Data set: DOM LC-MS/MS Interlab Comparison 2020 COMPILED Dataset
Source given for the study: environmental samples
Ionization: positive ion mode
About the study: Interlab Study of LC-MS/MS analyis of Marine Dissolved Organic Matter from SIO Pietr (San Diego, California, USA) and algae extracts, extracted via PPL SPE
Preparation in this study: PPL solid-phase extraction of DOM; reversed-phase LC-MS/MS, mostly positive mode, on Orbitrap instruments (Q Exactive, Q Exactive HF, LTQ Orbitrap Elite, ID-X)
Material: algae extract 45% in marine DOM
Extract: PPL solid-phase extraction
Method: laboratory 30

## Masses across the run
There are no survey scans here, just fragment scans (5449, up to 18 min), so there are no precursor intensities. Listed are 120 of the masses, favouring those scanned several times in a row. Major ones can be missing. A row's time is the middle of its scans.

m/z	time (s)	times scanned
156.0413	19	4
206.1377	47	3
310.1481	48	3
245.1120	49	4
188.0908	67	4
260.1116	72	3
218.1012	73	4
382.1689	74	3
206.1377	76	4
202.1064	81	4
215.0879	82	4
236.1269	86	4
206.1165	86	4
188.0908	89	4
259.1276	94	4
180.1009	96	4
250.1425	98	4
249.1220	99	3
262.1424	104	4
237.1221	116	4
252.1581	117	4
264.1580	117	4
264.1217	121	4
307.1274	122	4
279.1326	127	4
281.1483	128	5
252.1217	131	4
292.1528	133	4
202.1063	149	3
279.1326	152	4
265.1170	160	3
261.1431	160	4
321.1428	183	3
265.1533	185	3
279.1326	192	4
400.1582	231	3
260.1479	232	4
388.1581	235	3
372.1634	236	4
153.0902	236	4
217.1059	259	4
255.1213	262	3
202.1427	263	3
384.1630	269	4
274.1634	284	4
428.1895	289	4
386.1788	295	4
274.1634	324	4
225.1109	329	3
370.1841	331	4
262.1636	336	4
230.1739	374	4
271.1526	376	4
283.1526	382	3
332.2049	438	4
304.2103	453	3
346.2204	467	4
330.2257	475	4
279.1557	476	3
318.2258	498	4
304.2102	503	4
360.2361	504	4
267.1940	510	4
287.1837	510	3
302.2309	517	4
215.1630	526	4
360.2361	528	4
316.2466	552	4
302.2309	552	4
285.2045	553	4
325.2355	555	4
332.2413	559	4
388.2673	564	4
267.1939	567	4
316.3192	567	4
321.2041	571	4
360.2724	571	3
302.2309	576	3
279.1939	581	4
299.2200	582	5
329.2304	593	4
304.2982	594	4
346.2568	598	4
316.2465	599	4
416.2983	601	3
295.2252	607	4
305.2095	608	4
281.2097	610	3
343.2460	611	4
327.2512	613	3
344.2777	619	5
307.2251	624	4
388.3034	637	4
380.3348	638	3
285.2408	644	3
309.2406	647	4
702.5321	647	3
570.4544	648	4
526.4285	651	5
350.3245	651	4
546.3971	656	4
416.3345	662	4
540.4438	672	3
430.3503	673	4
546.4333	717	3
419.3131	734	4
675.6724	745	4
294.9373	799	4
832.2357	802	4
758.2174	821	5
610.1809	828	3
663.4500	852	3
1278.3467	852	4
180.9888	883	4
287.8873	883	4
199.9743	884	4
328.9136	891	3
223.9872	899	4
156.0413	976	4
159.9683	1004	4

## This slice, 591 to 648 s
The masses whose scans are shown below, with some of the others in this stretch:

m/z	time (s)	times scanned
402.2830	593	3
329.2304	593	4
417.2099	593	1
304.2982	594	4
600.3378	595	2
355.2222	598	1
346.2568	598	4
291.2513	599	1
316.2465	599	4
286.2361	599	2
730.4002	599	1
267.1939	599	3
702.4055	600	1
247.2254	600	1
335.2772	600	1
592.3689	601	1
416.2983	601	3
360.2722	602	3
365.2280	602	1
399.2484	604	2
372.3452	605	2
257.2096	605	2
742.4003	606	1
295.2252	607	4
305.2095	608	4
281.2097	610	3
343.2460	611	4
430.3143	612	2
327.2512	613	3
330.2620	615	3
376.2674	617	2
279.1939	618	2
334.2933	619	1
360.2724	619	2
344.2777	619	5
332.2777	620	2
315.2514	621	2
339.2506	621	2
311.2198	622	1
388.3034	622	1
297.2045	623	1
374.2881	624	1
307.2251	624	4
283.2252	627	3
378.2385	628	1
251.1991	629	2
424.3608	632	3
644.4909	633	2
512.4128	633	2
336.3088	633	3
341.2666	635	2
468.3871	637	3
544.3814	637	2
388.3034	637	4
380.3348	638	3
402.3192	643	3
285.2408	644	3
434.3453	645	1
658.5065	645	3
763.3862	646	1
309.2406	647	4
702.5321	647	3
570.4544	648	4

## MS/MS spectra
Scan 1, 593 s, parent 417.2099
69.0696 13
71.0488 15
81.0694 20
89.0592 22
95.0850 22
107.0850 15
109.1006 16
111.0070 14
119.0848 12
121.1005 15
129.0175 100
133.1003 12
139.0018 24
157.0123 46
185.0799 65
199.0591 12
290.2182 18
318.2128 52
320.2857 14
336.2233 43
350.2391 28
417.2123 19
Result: Ion formula probably C20H33O9+. Estimated probability 0.55.
Fragment ions:
  69.0696 = C5H9+
  71.0488 = C4H7O+
  81.0694 = C6H9+
  89.0592 = C4H9O2+
  95.0850 = C7H11+
  107.0850 = C8H11+
  109.1006 = C8H13+
  111.0070 = C5H3O3+
  119.0848 = C9H11+
  129.0175 = C5H5O4+
  133.1003 = C10H13+
  157.0123 = C6H5O5+
  185.0799 = C9H13O4+
  199.0591 = C9H11O5+
  417.2123 = C20H33O9+ (precursor)

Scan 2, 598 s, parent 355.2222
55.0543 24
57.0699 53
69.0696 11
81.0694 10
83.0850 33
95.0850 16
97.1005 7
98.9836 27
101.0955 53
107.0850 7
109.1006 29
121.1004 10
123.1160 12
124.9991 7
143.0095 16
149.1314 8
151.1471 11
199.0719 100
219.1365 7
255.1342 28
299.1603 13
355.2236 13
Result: Ion C16H36O6P+, likely [M+H]+ of C16H35O6P; structure open. Estimated probability 0.90.
Fragment ions:
  55.0543 = C4H7+
  57.0699 = C4H9+
  69.0696 = C5H9+
  81.0694 = C6H9+
  83.0850 = C6H11+
  95.0850 = C7H11+
  97.1005 = C7H13+
  98.9836 = H4O4P+
  101.0955 = C6H13O+
  107.0850 = C8H11+
  109.1006 = C8H13+
  123.1160 = C9H15+
  124.9991 = C2H6O4P+
  143.0095 = C2H8O5P+
  149.1314 = C11H17+
  151.1471 = C11H19+
  199.0719 = C6H16O5P+ loss of C10H20O
  219.1365 = C14H19O2+
  255.1342 = C10H24O5P+ loss of C6H12O
  299.1603 = C12H28O6P+ loss of C4H8
  355.2236 = C16H36O6P+ (precursor)
Chance of each structure for C16H35O6P [M+H]+:
  CCCCOCCOP(=O)(OCCCC)OCCOCCCC (in silico): 0.21
  not listed: 0.79

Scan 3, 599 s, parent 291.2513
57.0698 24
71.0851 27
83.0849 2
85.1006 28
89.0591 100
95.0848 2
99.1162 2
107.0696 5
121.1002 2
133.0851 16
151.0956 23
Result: [M+H]+ of C16H34O4; a weak lead is 2-[2-(2-decoxyethoxy)ethoxy]ethanol, CCCCCCCCCCOCCOCCOCCO or something close to it. Estimated probability 0.54.
Fragment ions:
  57.0698 = C4H9+
  71.0851 = C5H11+
  85.1006 = C6H13+
  107.0696 = C4H11O3+ loss of C12H24O
  151.0956 = C6H15O4+ loss of C10H20

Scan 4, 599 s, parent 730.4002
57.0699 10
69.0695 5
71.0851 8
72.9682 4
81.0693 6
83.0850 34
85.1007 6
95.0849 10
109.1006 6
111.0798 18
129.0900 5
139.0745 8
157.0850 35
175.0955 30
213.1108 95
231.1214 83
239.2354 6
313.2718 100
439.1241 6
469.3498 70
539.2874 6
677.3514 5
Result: A weak lead: SQDG 24:1;O2, C33H60O14S, [M+NH4]+. Estimated probability 0.90.
Fragment ions:
  57.0699 = C4H9+
  69.0695 = C5H9+
  71.0851 = C5H11+
  81.0693 = C6H9+
  83.0850 = C6H11+
  85.1007 = C6H13+
  95.0849 = C7H11+
  109.1006 = C8H13+
  111.0798 = C7H11O+
  129.0900 = C7H13O2+
  139.0745 = C8H11O2+
  157.0850 = C8H13O3+
  175.0955 = C8H15O4+
  213.1108 = C11H17O4+
  231.1214 = C11H19O5+
  239.2354 = C16H31O+
  313.2718 = C19H37O3+
  469.3498 = C27H49O6+
  677.3514 = C33H57O12S+ loss of 2 H2O + NH3

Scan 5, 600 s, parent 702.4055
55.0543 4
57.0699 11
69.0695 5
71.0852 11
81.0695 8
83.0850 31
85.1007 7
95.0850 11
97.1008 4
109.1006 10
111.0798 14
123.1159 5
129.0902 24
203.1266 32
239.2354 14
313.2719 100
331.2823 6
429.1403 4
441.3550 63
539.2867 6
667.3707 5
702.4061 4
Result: A weak lead: SQDG 23:0;O, C32H60O13S, [M+NH4]+. Estimated probability 0.51.
Fragment ions:
  55.0543 = C4H7+
  57.0699 = C4H9+
  69.0695 = C5H9+
  71.0852 = C5H11+
  81.0695 = C6H9+
  83.0850 = C6H11+
  85.1007 = C6H13+
  95.0850 = C7H11+
  97.1008 = C7H13+
  109.1006 = C8H13+
  111.0798 = C7H11O+
  123.1159 = C9H15+
  129.0902 = C7H13O2+
  203.1266 = C10H19O4+
  239.2354 = C16H31O+
  313.2719 = C19H37O3+
  331.2823 = C19H39O4+
  429.1403 = C16H29O11S+
  441.3550 = C26H49O5+
  539.2867 = C25H47O10S+ loss of C7H17NO3
  702.4061 = C32H64NO13S+ (precursor)

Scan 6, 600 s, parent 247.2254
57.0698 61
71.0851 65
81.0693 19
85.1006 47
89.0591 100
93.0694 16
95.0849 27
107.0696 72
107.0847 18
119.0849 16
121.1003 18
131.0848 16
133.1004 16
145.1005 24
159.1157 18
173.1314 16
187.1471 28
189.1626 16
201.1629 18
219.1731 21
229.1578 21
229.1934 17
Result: Ion formula probably C14H31O3+. Estimated probability 0.62.
Fragment ions:
  57.0698 = C4H9+ loss of C10H22O3
  71.0851 = C5H11+ loss of C9H20O3
  81.0693 = C6H9+
  85.1006 = C6H13+ loss of C8H18O3
  93.0694 = C7H9+
  95.0849 = C7H11+
  107.0696 = C4H11O3+ loss of C10H20
  107.0847 = C8H11+
Chance of each structure for C14H30O3 [M+H]+:
  2-(2-decoxyethoxy)ethanol, CCCCCCCCCCOCCOCCO: 0.38
  not listed: 0.62

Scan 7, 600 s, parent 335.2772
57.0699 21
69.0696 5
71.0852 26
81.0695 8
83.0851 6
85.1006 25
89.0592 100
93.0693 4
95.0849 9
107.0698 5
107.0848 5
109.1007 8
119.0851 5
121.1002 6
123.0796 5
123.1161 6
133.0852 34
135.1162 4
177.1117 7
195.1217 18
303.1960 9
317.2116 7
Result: [M+H]+ of C18H38O5; a weak lead is 2-[2-[2-(2-decoxyethoxy)ethoxy]ethoxy]ethanol, CCCCCCCCCCOCCOCCOCCOCCO or something close to it. Estimated probability 0.66. Likely class: Organooxygen compounds.
Fragment ions:
  57.0699 = C4H9+
  69.0696 = C5H9+
  71.0852 = C5H11+
  81.0695 = C6H9+
  83.0851 = C6H11+
  85.1006 = C6H13+
  93.0693 = C7H9+
  95.0849 = C7H11+
  107.0698 = C4H11O3+
  107.0848 = C8H11+
  109.1007 = C8H13+
  119.0851 = C9H11+
  123.0796 = C8H11O+
  123.1161 = C9H15+
  135.1162 = C10H15+
  195.1217 = C8H19O5+ loss of C10H20

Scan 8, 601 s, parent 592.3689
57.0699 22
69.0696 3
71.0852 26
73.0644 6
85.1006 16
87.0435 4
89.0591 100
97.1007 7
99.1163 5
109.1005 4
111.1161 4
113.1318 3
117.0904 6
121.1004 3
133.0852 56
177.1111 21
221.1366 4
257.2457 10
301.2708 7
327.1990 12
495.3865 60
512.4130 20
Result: [M+NH4]+ of C26H54O11S; a weak lead is CCCCCCCCCCCCOCCOCCOCCOCCOCCOCCOCCOS(=O)(=O)O or something close to it. Estimated probability 0.56.
Fragment ions:
  57.0699 = C4H9+
  71.0852 = C5H11+
  73.0644 = C4H9O+
  85.1006 = C6H13+
  89.0591 = C4H9O2+
  97.1007 = C7H13+
  99.1163 = C7H15+
  109.1005 = C8H13+
  117.0904 = C6H13O2+
  133.0852 = C6H13O3+
  177.1111 = C8H17O4+
  257.2457 = C16H33O2+
  327.1990 = C14H31O8+
  495.3865 = C26H55O8+ loss of H3NO3S

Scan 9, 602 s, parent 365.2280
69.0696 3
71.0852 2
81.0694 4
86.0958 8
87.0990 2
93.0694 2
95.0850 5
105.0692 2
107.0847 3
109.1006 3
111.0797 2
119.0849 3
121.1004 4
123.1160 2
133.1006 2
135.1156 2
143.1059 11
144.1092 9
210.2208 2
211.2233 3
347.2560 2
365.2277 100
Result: By mass alone: 143.1059 C8H15O2+, 135.1156 C10H15+, 133.1006 C10H13+, 123.1160 C9H15+, 119.0849 C9H11+, 111.0797 C7H11O+, 109.1006 C8H13+, 107.0847 C8H11+, 105.0692 C8H9+, 95.0850 C7H11+, 93.0694 C7H9+, 86.0958 C5H12N+, 81.0694 C6H9+, 71.0852 C5H11+, 69.0696 C5H9+. No confident formula. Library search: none.

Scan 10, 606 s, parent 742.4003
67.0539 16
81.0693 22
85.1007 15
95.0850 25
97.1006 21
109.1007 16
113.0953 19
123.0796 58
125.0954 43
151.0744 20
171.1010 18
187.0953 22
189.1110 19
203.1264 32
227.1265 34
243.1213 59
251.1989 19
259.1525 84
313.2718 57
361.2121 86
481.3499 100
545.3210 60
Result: By mass alone: 171.1010 C9H15O3+, 151.0744 C9H11O2+, 125.0954 C8H13O+, 123.0796 C8H11O+, 113.0953 C7H13O+, 109.1007 C8H13+, 97.1006 C7H13+, 95.0850 C7H11+, 85.1007 C6H13+, 81.0693 C6H9+, 67.0539 C5H7+. No confident formula. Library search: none.

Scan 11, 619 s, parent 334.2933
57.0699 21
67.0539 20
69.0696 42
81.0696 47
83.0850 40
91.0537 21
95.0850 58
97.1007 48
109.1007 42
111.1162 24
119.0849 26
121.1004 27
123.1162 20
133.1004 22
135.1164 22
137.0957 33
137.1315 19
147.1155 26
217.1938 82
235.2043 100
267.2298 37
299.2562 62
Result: [M+NH4]+ of C18H36O4; a weak lead is methyl 10-hydroxy-9-methoxyhexadecanoate, CCCCCCC(O)C(CCCCCCCC(=O)OC)OC or something close to it. Estimated probability 0.51. Likely class: Fatty Acyls.
Fragment ions:
  57.0699 = C4H9+
  67.0539 = C5H7+
  69.0696 = C5H9+
  81.0696 = C6H9+
  83.0850 = C6H11+
  91.0537 = C7H7+
  95.0850 = C7H11+
  97.1007 = C7H13+
  109.1007 = C8H13+
  111.1162 = C8H15+
  119.0849 = C9H11+
  123.1162 = C9H15+
  133.1004 = C10H13+
  135.1164 = C10H15+
  137.0957 = C9H13O+
  137.1315 = C10H17+
  147.1155 = C11H15+
  217.1938 = C16H25+
  235.2043 = C16H27O+
  267.2298 = C17H31O2+
  299.2562 = C18H35O3+ loss of H2O + NH3
Chance of each structure for C18H36O4 [M+NH4]+:
  methyl 10-hydroxy-9-methoxyhexadecanoate, CCCCCCC(O)C(CCCCCCCC(=O)OC)OC: 0.27
  not listed: 0.73

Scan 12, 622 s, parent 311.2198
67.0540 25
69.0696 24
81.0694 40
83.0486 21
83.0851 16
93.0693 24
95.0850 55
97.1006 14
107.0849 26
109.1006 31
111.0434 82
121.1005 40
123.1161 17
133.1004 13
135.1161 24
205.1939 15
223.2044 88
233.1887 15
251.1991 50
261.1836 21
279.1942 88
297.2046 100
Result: Composition C18H31O4+; not identified further. Estimated probability 1.00.
Fragment ions:
  67.0540 = C5H7+
  69.0696 = C5H9+
  81.0694 = C6H9+
  83.0486 = C5H7O+
  83.0851 = C6H11+
  93.0693 = C7H9+
  95.0850 = C7H11+
  97.1006 = C7H13+
  107.0849 = C8H11+
  109.1006 = C8H13+
  111.0434 = C6H7O2+
  123.1161 = C9H15+ loss of C9H16O4
  133.1004 = C10H13+ loss of C8H18O4
  135.1161 = C10H15+ loss of C8H16O4
  205.1939 = C15H25+ loss of C3H6O4
  223.2044 = C15H27O+ loss of C3H4O3
  233.1887 = C16H25O+ loss of C2H6O3
  251.1991 = C16H27O2+ loss of C2H4O2
  261.1836 = C17H25O2+
  279.1942 = C17H27O3+ loss of CH4O
  297.2046 = C17H29O4+ loss of CH2

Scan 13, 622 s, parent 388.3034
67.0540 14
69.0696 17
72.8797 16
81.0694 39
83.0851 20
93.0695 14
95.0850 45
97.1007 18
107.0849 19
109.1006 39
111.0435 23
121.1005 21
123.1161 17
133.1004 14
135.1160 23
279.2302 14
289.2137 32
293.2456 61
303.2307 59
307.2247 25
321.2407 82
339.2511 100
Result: Ion C21H42NO5+, likely [M+NH4]+ of C21H38O5; structure open. Estimated probability 0.95.
Fragment ions:
  67.0540 = C5H7+
  69.0696 = C5H9+
  81.0694 = C6H9+
  83.0851 = C6H11+
  93.0695 = C7H9+
  95.0850 = C7H11+
  97.1007 = C7H13+
  107.0849 = C8H11+
  109.1006 = C8H13+
  111.0435 = C6H7O2+
  123.1161 = C9H15+
  133.1004 = C10H13+
  135.1160 = C10H15+
  279.2302 = C18H31O2+
  289.2137 = C19H29O2+
  293.2456 = C19H33O2+
  303.2307 = C20H31O2+
  307.2247 = C19H31O3+
  321.2407 = C20H33O3+
  339.2511 = C20H35O4+

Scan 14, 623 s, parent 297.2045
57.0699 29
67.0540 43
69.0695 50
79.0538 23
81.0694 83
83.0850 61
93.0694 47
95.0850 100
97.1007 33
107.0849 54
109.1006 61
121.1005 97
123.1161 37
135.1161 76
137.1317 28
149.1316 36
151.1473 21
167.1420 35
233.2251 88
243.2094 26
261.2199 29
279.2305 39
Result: Composition C17H29O4+; not identified further. Estimated probability 0.96.
Fragment ions:
  57.0699 = C4H9+
  67.0540 = C5H7+
  69.0695 = C5H9+
  79.0538 = C6H7+
  81.0694 = C6H9+
  83.0850 = C6H11+
  93.0694 = C7H9+
  95.0850 = C7H11+
  97.1007 = C7H13+
  107.0849 = C8H11+ loss of C9H18O4
  109.1006 = C8H13+ loss of C9H16O4
  123.1161 = C9H15+ loss of C8H14O4
  135.1161 = C10H15+ loss of C7H14O4
  137.1317 = C10H17+ loss of C7H12O4
  149.1316 = C11H17+ loss of C6H12O4
  151.1473 = C11H19+ loss of C6H10O4
  167.1420 = C11H19O+ loss of C6H10O3

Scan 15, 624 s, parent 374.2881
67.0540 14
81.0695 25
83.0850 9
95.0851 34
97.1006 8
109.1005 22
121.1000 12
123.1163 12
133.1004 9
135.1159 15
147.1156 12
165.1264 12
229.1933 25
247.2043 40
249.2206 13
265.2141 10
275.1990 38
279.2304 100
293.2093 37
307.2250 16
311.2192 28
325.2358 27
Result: Ion C20H40NO5+, likely [M+NH4]+ of C20H36O5; structure open. Estimated probability 0.99.
Fragment ions:
  67.0540 = C5H7+
  81.0695 = C6H9+
  83.0850 = C6H11+
  95.0851 = C7H11+
  97.1006 = C7H13+
  109.1005 = C8H13+
  123.1163 = C9H15+
  133.1004 = C10H13+
  135.1159 = C10H15+
  147.1156 = C11H15+
  165.1264 = C11H17O+
  229.1933 = C17H25+
  247.2043 = C17H27O+
  249.2206 = C17H29O+
  265.2141 = C17H29O2+
  275.1990 = C18H27O2+
  279.2304 = C18H31O2+
  293.2093 = C18H29O3+
  307.2250 = C19H31O3+
  311.2192 = C18H31O4+
  325.2358 = C19H33O4+

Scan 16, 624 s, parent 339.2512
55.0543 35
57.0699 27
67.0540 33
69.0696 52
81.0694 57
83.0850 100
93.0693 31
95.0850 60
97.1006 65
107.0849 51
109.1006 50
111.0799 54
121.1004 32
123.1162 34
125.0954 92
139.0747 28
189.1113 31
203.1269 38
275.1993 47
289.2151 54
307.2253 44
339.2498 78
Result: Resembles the [M+H]+ spectrum of FA 18:2;O (m/z 297.2424); the precursor differs by +C2H2O. Formula C20H34O4, [M+H]+. The link is tentative.
Fragment ions:
  55.0543 = C4H7+
  57.0699 = C4H9+
  67.0540 = C5H7+
  69.0696 = C5H9+
  81.0694 = C6H9+
  83.0850 = C6H11+
  93.0693 = C7H9+
  95.0850 = C7H11+
  97.1006 = C7H13+
  107.0849 = C8H11+
  109.1006 = C8H13+
  111.0799 = C7H11O+
  123.1162 = C9H15+
  125.0954 = C8H13O+
  139.0747 = C8H11O2+
  189.1113 = C9H17O4+ loss of C11H18
  339.2498 = C20H35O4+ (precursor)

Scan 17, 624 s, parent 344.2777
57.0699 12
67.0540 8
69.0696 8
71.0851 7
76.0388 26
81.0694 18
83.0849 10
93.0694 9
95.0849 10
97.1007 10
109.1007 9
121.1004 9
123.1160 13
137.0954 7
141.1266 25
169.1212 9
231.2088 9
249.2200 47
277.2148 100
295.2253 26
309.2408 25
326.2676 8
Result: Composition C19H38NO4+; not identified further. Estimated probability 1.00.
Fragment ions:
  57.0699 = C4H9+
  67.0540 = C5H7+
  69.0696 = C5H9+
  71.0851 = C5H11+
  81.0694 = C6H9+
  83.0849 = C6H11+
  93.0694 = C7H9+
  95.0849 = C7H11+
  97.1007 = C7H13+
  109.1007 = C8H13+
  123.1160 = C9H15+
  137.0954 = C9H13O+
  141.1266 = C9H17O+
  169.1212 = C10H17O2+ loss of C9H21NO2
  231.2088 = C17H27+
  249.2200 = C17H29O+
  277.2148 = C18H29O2+
  295.2253 = C18H31O3+
  309.2408 = C19H33O3+ loss of H2O + NH3
  326.2676 = C19H36NO3+ loss of H2O

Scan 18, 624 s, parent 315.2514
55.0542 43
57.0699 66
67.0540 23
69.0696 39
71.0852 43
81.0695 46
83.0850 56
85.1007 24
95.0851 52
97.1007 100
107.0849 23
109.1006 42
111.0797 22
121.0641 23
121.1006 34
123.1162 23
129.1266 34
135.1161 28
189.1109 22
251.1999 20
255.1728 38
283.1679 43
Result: Composition C18H35O4+; not identified further. Estimated probability 1.00.
Fragment ions:
  55.0542 = C4H7+
  57.0699 = C4H9+
  67.0540 = C5H7+
  69.0696 = C5H9+
  71.0852 = C5H11+
  81.0695 = C6H9+
  83.0850 = C6H11+
  85.1007 = C6H13+
  95.0851 = C7H11+
  97.1007 = C7H13+
  107.0849 = C8H11+
  109.1006 = C8H13+
  111.0797 = C7H11O+
  121.0641 = C8H9O+
  123.1162 = C9H15+ loss of C9H20O4
  129.1266 = C8H17O+ loss of C10H18O3
  135.1161 = C10H15+
  189.1109 = C9H17O4+ loss of C9H18
  251.1999 = C16H27O2+

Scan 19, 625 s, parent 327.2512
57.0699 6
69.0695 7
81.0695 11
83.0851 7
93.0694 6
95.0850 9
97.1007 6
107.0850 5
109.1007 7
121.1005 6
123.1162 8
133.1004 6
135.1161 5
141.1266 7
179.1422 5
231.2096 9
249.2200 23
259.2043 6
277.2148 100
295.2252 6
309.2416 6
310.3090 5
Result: Composition C19H35O4+; not identified further. Estimated probability 1.00.
Fragment ions:
  57.0699 = C4H9+
  69.0695 = C5H9+
  81.0695 = C6H9+
  83.0851 = C6H11+
  93.0694 = C7H9+
  95.0850 = C7H11+
  97.1007 = C7H13+
  107.0850 = C8H11+
  109.1007 = C8H13+
  123.1162 = C9H15+
  133.1004 = C10H13+
  135.1161 = C10H15+ loss of C9H20O4
  141.1266 = C9H17O+ loss of C10H18O3
  179.1422 = C12H19O+ loss of C7H16O3
  231.2096 = C17H27+
  249.2200 = C17H29O+ loss of C2H6O3
  259.2043 = C18H27O+
  277.2148 = C18H29O2+
  295.2252 = C18H31O3+ loss of CH4O
  309.2416 = C19H33O3+ loss of H2O

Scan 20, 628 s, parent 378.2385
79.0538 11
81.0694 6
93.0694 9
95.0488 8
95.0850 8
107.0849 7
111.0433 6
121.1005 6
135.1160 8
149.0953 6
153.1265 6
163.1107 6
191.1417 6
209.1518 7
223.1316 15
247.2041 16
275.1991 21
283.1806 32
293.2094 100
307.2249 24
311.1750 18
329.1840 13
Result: Ranked ion formulas (unconfirmed): C18H37NO5P+ 0.61. Top candidate: [M+H]+ of C18H36NO5P. Under C18H37NO5P+: assigned product ions: 311.1750 C17H28O3P+, 275.1991 C18H27O2+, 247.2041 C17H27O+, 209.1518 C13H21O2+, 191.1417 C13H19O+, 163.1107 C11H15O+, 153.1265 C10H17O+, 149.0953 C10H13O+, 135.1160 C10H15+, 111.0433 C6H7O2+, 107.0849 C8H11+, 95.0850 C7H11+, 95.0488 C6H7O+, 93.0694 C7H9+, 81.0694 C6H9+, 79.0538 C6H7+. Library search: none.

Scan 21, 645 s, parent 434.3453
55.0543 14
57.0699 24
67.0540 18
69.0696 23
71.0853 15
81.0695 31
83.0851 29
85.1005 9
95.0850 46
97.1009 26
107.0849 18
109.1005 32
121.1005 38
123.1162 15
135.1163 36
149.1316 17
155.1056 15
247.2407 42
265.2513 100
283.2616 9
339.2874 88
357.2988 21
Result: Ion C23H48NO6+, likely [M+NH4]+ of C23H44O6; structure open. Estimated probability 0.95.
Fragment ions:
  55.0543 = C4H7+
  57.0699 = C4H9+
  67.0540 = C5H7+
  69.0696 = C5H9+
  71.0853 = C5H11+
  81.0695 = C6H9+
  83.0851 = C6H11+
  85.1005 = C6H13+
  95.0850 = C7H11+
  97.1009 = C7H13+
  107.0849 = C8H11+
  109.1005 = C8H13+
  123.1162 = C9H15+
  135.1163 = C10H15+
  149.1316 = C11H17+
  155.1056 = C9H15O2+
  283.2616 = C18H35O2+ loss of C5H13NO4
  339.2874 = C21H39O3+
  357.2988 = C21H41O4+ loss of C2H7NO2

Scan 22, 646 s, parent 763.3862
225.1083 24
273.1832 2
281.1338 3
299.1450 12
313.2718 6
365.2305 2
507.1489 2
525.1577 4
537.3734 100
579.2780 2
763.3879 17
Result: A weak lead: SQDG 26:1;O2, C35H64O14S, [M+Na]+. Estimated probability 0.51.
Fragment ions:
  225.1083 = C10H18NaO4+
  313.2718 = C19H37O3+
  537.3734 = C29H54NaO7+
  763.3879 = C35H64NaO14S+ (precursor)

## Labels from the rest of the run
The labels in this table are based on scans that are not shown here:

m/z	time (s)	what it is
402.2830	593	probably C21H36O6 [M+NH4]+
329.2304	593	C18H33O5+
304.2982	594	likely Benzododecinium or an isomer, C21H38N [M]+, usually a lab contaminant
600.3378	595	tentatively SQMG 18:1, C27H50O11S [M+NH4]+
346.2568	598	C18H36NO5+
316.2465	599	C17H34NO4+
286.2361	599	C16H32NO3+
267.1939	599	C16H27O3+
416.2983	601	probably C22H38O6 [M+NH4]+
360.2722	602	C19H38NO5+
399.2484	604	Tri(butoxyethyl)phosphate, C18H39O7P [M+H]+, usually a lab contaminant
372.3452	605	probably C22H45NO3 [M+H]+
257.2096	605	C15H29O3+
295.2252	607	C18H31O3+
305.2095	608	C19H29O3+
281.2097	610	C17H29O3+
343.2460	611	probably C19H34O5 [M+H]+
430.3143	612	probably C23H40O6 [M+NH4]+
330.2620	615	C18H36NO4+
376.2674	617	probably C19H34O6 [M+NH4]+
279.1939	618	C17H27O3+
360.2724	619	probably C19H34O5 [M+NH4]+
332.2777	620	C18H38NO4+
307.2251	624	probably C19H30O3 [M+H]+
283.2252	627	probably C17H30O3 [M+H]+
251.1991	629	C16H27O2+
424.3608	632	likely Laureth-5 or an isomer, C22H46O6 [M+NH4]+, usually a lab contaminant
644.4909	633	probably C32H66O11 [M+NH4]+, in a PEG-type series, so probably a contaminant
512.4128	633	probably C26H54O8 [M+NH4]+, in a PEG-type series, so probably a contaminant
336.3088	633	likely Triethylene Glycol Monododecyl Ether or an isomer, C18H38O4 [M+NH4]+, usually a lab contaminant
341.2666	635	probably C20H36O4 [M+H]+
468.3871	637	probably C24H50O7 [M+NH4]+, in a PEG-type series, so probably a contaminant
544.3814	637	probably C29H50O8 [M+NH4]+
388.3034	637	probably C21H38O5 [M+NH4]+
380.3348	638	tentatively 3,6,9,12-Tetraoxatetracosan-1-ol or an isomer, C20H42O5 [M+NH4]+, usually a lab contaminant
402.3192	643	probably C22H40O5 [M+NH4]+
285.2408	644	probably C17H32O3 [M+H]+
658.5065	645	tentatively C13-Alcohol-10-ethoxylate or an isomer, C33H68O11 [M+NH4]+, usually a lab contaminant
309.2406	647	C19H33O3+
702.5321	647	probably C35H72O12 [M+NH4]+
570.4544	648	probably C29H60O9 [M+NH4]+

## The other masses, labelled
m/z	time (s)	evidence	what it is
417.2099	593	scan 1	tentatively C20H33O9+
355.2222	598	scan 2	probably C16H35O6P [M+H]+
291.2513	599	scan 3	tentatively 2-[2-(2-decoxyethoxy)ethoxy]ethanol or an isomer, C16H34O4 [M+H]+, usually a lab contaminant
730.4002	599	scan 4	tentatively SQDG 24:1;O2, C33H60O14S [M+NH4]+
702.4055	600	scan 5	tentatively SQDG 23:0;O, C32H60O13S [M+NH4]+
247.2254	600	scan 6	tentatively C14H31O3+
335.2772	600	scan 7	tentatively 2-[2-[2-(2-decoxyethoxy)ethoxy]ethoxy]ethanol or an isomer, C18H38O5 [M+H]+, usually a lab contaminant
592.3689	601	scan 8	tentatively CCCCCCCCCCCCOCCOCCOCCOCCOCCOCCOCCOS(=O)(=O)O or an isomer, C26H54O11S [M+NH4]+, usually a lab contaminant
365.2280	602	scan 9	unlabelled
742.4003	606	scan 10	unlabelled
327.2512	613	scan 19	C19H35O4+
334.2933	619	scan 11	tentatively methyl 10-hydroxy-9-methoxyhexadecanoate or an isomer, C18H36O4 [M+NH4]+
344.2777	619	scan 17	C19H38NO4+
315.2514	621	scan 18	C18H35O4+
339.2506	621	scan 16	probably C20H34O4 [M+H]+
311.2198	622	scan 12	C18H31O4+
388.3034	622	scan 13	probably C21H38O5 [M+NH4]+
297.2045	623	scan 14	C17H29O4+
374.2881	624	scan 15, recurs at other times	probably C20H36O5 [M+NH4]+ (perhaps background, or a peak's tail)
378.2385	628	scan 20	unlabelled
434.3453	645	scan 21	probably C23H44O6 [M+NH4]+
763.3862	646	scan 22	tentatively SQDG 26:1;O2, C35H64O14S [M+Na]+